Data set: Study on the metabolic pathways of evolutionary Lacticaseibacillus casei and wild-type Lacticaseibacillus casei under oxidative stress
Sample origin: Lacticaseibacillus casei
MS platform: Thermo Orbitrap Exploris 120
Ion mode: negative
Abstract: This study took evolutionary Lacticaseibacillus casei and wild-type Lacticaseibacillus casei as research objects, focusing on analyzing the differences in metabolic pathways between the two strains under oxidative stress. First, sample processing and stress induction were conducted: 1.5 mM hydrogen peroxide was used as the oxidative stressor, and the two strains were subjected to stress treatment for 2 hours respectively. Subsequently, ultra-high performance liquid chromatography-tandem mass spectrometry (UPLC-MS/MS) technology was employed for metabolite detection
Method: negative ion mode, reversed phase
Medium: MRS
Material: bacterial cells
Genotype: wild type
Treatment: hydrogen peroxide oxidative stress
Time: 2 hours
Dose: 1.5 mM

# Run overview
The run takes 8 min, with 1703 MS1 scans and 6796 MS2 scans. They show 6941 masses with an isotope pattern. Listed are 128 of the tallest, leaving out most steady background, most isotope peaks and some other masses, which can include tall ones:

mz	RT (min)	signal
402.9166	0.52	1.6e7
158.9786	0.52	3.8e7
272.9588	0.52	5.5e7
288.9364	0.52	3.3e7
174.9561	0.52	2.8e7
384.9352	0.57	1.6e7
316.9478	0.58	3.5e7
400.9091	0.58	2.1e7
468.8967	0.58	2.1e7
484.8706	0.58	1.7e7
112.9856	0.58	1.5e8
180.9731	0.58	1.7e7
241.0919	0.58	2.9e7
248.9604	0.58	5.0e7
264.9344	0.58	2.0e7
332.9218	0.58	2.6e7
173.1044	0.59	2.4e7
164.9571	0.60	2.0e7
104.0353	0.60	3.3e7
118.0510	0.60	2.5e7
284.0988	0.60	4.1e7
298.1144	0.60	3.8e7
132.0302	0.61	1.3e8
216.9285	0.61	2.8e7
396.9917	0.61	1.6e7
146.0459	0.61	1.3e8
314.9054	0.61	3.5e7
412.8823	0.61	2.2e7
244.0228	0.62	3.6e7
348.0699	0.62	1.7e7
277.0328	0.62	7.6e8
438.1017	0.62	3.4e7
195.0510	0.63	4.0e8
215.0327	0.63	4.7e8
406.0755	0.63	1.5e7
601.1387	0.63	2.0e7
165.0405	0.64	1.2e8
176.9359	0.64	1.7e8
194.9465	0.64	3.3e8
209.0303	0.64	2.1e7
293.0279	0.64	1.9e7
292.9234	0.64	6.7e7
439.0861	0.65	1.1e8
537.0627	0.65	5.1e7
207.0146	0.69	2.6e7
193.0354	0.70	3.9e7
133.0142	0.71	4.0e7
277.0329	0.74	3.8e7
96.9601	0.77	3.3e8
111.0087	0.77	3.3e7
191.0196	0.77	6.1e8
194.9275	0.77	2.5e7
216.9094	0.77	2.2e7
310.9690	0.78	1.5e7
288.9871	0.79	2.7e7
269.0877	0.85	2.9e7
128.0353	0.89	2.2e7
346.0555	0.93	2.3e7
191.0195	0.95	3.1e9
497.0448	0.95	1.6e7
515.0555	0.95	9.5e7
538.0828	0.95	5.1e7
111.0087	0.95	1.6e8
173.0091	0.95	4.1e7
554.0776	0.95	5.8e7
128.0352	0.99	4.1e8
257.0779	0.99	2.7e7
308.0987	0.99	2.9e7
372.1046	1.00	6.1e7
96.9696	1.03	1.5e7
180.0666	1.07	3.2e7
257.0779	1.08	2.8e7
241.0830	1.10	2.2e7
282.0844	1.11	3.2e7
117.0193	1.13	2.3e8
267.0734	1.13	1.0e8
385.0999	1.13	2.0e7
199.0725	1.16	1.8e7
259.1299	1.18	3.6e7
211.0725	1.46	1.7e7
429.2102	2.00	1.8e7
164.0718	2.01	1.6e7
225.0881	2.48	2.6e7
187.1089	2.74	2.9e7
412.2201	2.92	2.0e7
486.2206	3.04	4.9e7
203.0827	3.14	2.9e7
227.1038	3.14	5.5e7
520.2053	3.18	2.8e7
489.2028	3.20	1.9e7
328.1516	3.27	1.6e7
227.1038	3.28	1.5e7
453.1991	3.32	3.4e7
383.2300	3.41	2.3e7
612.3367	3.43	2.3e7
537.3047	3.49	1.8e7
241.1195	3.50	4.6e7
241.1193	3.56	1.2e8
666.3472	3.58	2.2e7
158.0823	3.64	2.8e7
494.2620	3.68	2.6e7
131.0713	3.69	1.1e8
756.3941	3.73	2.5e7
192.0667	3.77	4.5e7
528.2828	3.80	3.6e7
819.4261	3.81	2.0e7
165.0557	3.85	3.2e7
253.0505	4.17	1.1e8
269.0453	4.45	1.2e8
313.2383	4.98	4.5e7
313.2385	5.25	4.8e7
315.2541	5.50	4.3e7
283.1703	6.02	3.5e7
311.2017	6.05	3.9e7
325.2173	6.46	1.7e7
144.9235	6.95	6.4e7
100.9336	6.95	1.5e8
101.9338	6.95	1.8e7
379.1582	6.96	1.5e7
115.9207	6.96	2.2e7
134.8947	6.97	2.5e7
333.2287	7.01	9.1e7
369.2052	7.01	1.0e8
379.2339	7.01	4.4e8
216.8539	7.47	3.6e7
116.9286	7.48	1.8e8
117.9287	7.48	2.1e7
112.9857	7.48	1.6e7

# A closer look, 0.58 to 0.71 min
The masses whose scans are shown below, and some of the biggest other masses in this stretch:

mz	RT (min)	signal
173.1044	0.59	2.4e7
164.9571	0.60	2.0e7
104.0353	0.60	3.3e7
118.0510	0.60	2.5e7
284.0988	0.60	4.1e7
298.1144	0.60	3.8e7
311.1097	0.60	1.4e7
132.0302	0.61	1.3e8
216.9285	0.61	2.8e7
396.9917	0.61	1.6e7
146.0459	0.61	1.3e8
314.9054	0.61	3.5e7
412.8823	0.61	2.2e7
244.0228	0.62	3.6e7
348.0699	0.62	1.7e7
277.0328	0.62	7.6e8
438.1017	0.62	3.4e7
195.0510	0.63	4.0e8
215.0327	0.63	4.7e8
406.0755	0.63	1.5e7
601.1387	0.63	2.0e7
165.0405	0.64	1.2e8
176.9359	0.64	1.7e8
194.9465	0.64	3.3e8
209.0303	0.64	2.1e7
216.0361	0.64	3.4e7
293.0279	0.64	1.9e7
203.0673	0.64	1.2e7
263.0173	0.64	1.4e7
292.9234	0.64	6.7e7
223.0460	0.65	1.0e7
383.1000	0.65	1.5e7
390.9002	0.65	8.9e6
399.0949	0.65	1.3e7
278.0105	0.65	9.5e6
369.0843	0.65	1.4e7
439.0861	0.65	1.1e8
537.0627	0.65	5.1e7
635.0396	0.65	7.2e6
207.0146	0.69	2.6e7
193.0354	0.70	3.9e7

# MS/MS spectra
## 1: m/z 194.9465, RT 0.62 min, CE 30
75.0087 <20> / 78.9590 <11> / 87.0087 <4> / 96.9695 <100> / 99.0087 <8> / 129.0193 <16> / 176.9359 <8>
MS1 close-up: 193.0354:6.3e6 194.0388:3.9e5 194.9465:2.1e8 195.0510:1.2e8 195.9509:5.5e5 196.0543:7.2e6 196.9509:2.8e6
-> Reads as salt cluster ion (C2H5O6PK-). Estimated probability 0.97.

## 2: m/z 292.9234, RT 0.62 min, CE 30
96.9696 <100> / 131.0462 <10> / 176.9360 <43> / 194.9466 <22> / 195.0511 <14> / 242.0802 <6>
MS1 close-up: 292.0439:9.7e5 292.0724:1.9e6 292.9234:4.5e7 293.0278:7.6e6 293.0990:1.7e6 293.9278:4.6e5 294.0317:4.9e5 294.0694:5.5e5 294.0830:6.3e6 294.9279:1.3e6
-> Likely inorganic or metal-containing ion. Estimated probability 0.80.

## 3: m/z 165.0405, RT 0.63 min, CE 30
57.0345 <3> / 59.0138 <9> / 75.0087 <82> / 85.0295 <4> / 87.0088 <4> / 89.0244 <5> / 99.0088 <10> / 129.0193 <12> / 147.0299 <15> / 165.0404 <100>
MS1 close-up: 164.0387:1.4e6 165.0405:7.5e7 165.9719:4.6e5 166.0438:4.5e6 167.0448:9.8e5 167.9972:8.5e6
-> The ion is C5H9O6-. Estimated probability 1.00.
Annotated peaks:
m/z 57.0345 C3H5O-
m/z 59.0138 C2H3O2-
m/z 75.0087 C2H3O3- (loss of C3H6O3)
m/z 85.0295 C4H5O2- (loss of CH4O4)
m/z 87.0088 C3H3O3- (loss of C2H6O3)
m/z 89.0244 C3H5O3- (loss of C2H4O3)
m/z 99.0088 C4H3O3-
m/z 129.0193 C5H5O4- (loss of 2 H2O)
m/z 147.0299 C5H7O5- (loss of H2O)
m/z 165.0404 precursor

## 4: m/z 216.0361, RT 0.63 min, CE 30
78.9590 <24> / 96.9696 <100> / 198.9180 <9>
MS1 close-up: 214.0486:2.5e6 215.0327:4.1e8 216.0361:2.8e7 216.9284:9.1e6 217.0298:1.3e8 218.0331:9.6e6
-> Ion C5H12O7P-, likely [M-H]- of C5H13O7P; structure open. What was isolated is the M+1 isotope of that ion. Estimated probability 0.88.

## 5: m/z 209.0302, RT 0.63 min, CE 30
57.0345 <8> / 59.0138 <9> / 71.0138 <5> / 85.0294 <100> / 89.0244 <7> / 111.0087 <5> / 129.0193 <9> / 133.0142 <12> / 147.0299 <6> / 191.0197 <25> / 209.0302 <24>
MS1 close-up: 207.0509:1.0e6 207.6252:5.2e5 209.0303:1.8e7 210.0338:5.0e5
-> Putatively Mucic acid (C6H10O8, [M-H]-): OC(C(O)C(=O)O)C(O)C(O)C(=O)O.
Annotated peaks:
m/z 57.0345 C3H5O-
m/z 59.0138 C2H3O2- acetate or sugar cross-ring ion
m/z 71.0138 C3H3O2-
m/z 85.0294 C4H5O2-
m/z 89.0244 C3H5O3-
m/z 129.0193 C5H5O4- (loss of CH4O4)
m/z 133.0142 C4H5O5- (*C(O)C(O)C(O)C(=O)O)
m/z 147.0299 C5H7O5- (loss of CH2O3)
m/z 191.0197 C6H7O7- (loss of H2O)
m/z 209.0302 precursor

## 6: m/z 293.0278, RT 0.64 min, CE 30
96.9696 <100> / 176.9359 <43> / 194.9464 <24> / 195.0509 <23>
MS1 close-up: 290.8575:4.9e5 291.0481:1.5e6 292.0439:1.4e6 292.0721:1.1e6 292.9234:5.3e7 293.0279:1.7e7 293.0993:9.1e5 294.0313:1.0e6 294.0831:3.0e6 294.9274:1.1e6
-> Likely inorganic or metal-containing ion. Estimated probability 0.80. The spectrum may be mixed.

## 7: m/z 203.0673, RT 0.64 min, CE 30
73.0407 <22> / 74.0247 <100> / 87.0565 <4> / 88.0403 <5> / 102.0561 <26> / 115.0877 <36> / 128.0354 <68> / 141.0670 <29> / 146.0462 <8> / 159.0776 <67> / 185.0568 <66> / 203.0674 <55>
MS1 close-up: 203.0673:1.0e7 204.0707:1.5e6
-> Likely glycyl-glutamate, NCC(=O)NC(CCC(=O)O)C(=O)O or a close isomer (C7H12N2O5, [M-H]-). Estimated probability 0.77.
Annotated peaks:
m/z 73.0407 C2H5N2O-
m/z 74.0247 C2H4NO2-
m/z 87.0565 C3H7N2O-
m/z 88.0403 C3H6NO2-
m/z 102.0561 C4H8NO2-
m/z 115.0877 C5H11N2O- (loss of C2O4)
m/z 128.0354 C5H6NO3- (loss of C2H5NO2)
m/z 141.0670 C6H9N2O2- (loss of CH2O3)
m/z 146.0462 C5H8NO4- (loss of C2H3NO)
m/z 159.0776 C6H11N2O3- (loss of CO2)
m/z 185.0568 C7H9N2O4- (loss of H2O)
m/z 203.0674 precursor

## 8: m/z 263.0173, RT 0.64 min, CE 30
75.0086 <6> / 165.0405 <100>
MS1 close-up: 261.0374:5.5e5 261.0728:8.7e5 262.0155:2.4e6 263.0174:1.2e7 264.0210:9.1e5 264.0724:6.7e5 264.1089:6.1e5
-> Level 4: C5H13O10P | [M-H]-.
Annotated peaks:
m/z 75.0086 C2H3O3-
m/z 165.0405 C5H9O6- (loss of H3PO4)

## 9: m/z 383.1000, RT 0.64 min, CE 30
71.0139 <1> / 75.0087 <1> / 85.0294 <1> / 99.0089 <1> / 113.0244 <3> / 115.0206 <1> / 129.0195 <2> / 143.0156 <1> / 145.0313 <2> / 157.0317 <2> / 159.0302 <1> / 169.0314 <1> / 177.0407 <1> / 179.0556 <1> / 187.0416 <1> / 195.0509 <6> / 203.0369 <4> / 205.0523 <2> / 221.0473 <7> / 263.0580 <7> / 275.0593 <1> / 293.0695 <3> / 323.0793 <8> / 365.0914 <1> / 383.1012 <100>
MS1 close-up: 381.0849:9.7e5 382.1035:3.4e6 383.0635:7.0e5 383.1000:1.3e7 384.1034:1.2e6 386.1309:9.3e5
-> Mass differences fit C2H4O2 to 323.0793, C6H10O5 to 221.0473, C6H12O6 to 203.0369. By mass alone: 159.0302 C6H7O5-, 129.0195 C5H5O4-, 113.0244 C5H5O3-, 99.0089 C4H3O3-, 85.0294 C4H5O2-, 75.0087 C2H3O3-, 71.0139 C3H3O2-. Possible markers: 113.0244 (hexuronic acid or hexose fragment).

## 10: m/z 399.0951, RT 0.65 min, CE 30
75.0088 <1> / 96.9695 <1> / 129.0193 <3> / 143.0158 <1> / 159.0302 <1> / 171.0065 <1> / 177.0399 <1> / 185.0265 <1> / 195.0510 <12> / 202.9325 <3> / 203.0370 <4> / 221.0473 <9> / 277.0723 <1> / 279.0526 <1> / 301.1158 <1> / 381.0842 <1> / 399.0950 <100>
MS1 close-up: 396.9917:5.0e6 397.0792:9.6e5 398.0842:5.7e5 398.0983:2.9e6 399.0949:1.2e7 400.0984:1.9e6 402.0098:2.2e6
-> Mass differences fit H2O to 381.0842. By mass alone: 159.0302 C6H7O5-, 129.0193 C5H5O4-, 75.0088 C2H3O3-.

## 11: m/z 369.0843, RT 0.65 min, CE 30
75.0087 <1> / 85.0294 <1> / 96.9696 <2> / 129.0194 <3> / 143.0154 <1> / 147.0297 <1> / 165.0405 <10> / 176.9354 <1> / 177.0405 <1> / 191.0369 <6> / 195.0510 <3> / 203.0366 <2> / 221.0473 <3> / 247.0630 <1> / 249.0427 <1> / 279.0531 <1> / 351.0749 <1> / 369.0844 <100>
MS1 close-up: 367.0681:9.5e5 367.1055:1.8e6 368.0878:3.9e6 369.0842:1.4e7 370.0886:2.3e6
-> By mass alone: 147.0297 C5H7O5-, 129.0194 C5H5O4-, 85.0294 C4H5O2-, 75.0087 C2H3O3-.

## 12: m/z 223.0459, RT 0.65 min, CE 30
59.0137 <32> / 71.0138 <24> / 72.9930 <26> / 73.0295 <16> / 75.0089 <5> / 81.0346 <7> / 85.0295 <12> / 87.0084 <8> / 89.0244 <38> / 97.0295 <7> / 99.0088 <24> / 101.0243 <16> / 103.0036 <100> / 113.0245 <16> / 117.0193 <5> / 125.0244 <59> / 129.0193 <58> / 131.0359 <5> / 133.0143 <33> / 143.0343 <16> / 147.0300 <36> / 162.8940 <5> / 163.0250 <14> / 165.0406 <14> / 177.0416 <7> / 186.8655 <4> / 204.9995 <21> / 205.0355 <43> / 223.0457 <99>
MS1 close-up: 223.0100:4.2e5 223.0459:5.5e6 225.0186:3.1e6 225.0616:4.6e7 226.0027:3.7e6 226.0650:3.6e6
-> The ion is C7H11O8-. Estimated probability 1.00.
Annotated peaks:
m/z 59.0137 C2H3O2-
m/z 71.0138 C3H3O2-
m/z 72.9930 C2HO3-
m/z 73.0295 C3H5O2-
m/z 75.0089 C2H3O3-
m/z 81.0346 C5H5O-
m/z 85.0295 C4H5O2-
m/z 87.0084 C3H3O3-
m/z 89.0244 C3H5O3-
m/z 97.0295 C5H5O2-
m/z 99.0088 C4H3O3-
m/z 101.0243 C4H5O3-
m/z 103.0036 C3H3O4-
m/z 113.0245 C5H5O3-
m/z 117.0193 C4H5O4-
m/z 125.0244 C6H5O3-
m/z 129.0193 C5H5O4- (loss of C2H6O4)
m/z 131.0359 C5H7O4- (loss of C2H4O4)
m/z 133.0143 C4H5O5- (loss of C3H6O3)
m/z 143.0343 C6H7O4- (loss of CH4O4)
m/z 147.0300 C5H7O5- (loss of C2H4O3)
m/z 163.0250 C5H7O6- (loss of C2H4O2)
m/z 165.0406 C5H9O6- (loss of C2H2O2)
m/z 205.0355 C7H9O7- (loss of H2O)
m/z 223.0457 precursor

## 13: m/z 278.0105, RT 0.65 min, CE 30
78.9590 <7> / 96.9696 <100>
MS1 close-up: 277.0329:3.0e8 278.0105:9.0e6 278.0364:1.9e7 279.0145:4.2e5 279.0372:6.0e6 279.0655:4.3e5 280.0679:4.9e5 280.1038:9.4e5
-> Ion C5H13NO8PS-, likely [M-H]- of C5H14NO8PS; structure open. Estimated probability 0.96.
Annotated peaks:
m/z 78.9590 O3P-
m/z 96.9696 H2O4P-
Structure candidates for C5H14NO8PS [M-H]-, most likely first:
CS(=O)(=O)NCC(O)C(O)COP(=O)(O)O (in silico): 0.08
O=P(O)(O)OCC(O)CNCCS(=O)(=O)O (in silico): 0.06
none of these: 0.86

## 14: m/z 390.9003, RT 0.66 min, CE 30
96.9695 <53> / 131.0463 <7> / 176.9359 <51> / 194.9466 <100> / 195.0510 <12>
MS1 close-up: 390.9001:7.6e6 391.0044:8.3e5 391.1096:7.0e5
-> Likely inorganic or metal-containing ion. Estimated probability 0.80.

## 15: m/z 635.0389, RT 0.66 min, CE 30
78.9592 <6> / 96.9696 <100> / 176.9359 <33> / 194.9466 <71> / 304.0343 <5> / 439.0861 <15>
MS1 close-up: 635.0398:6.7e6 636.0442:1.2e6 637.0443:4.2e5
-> Likely inorganic or metal-containing ion. Estimated probability 0.80.

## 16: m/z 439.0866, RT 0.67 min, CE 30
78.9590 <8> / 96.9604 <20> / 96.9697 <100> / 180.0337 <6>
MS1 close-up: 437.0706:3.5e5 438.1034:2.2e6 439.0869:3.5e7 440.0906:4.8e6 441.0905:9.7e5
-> Ranked ion formulas (unconfirmed): C13H20N4O11P-, score 0.37.

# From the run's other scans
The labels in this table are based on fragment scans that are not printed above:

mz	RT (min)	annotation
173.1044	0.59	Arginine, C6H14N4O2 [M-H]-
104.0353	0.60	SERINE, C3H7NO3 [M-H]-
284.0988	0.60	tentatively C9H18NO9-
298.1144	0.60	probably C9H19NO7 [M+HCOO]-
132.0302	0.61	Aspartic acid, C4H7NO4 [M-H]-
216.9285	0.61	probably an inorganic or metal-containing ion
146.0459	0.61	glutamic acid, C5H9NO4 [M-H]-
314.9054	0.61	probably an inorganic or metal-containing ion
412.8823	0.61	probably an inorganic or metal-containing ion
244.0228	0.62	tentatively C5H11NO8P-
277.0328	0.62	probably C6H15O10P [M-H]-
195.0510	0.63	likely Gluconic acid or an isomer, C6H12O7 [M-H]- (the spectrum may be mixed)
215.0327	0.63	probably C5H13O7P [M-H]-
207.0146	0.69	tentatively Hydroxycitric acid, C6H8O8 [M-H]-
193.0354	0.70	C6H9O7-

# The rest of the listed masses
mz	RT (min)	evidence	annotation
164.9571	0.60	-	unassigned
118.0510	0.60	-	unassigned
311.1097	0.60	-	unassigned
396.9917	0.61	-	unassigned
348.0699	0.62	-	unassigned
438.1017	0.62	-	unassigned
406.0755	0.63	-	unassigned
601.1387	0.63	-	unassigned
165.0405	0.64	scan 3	C5H9O6-
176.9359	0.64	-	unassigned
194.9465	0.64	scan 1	probably a salt cluster ion
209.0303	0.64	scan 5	putatively Mucic acid, C6H10O8 [M-H]-
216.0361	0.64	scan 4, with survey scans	probably an isotope peak of 215.0327
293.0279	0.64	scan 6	probably an inorganic or metal-containing ion
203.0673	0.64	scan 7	likely glycyl-glutamate or an isomer, C7H12N2O5 [M-H]-
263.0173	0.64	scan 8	probably C5H13O10P [M-H]-
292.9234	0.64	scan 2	probably an inorganic or metal-containing ion
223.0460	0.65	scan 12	C7H11O8-
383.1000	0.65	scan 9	unassigned
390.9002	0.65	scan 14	probably an inorganic or metal-containing ion
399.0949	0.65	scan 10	unassigned
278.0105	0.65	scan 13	probably C5H14NO8PS [M-H]-
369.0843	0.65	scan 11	unassigned
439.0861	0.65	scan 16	unassigned
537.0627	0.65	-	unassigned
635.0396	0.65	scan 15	probably an inorganic or metal-containing ion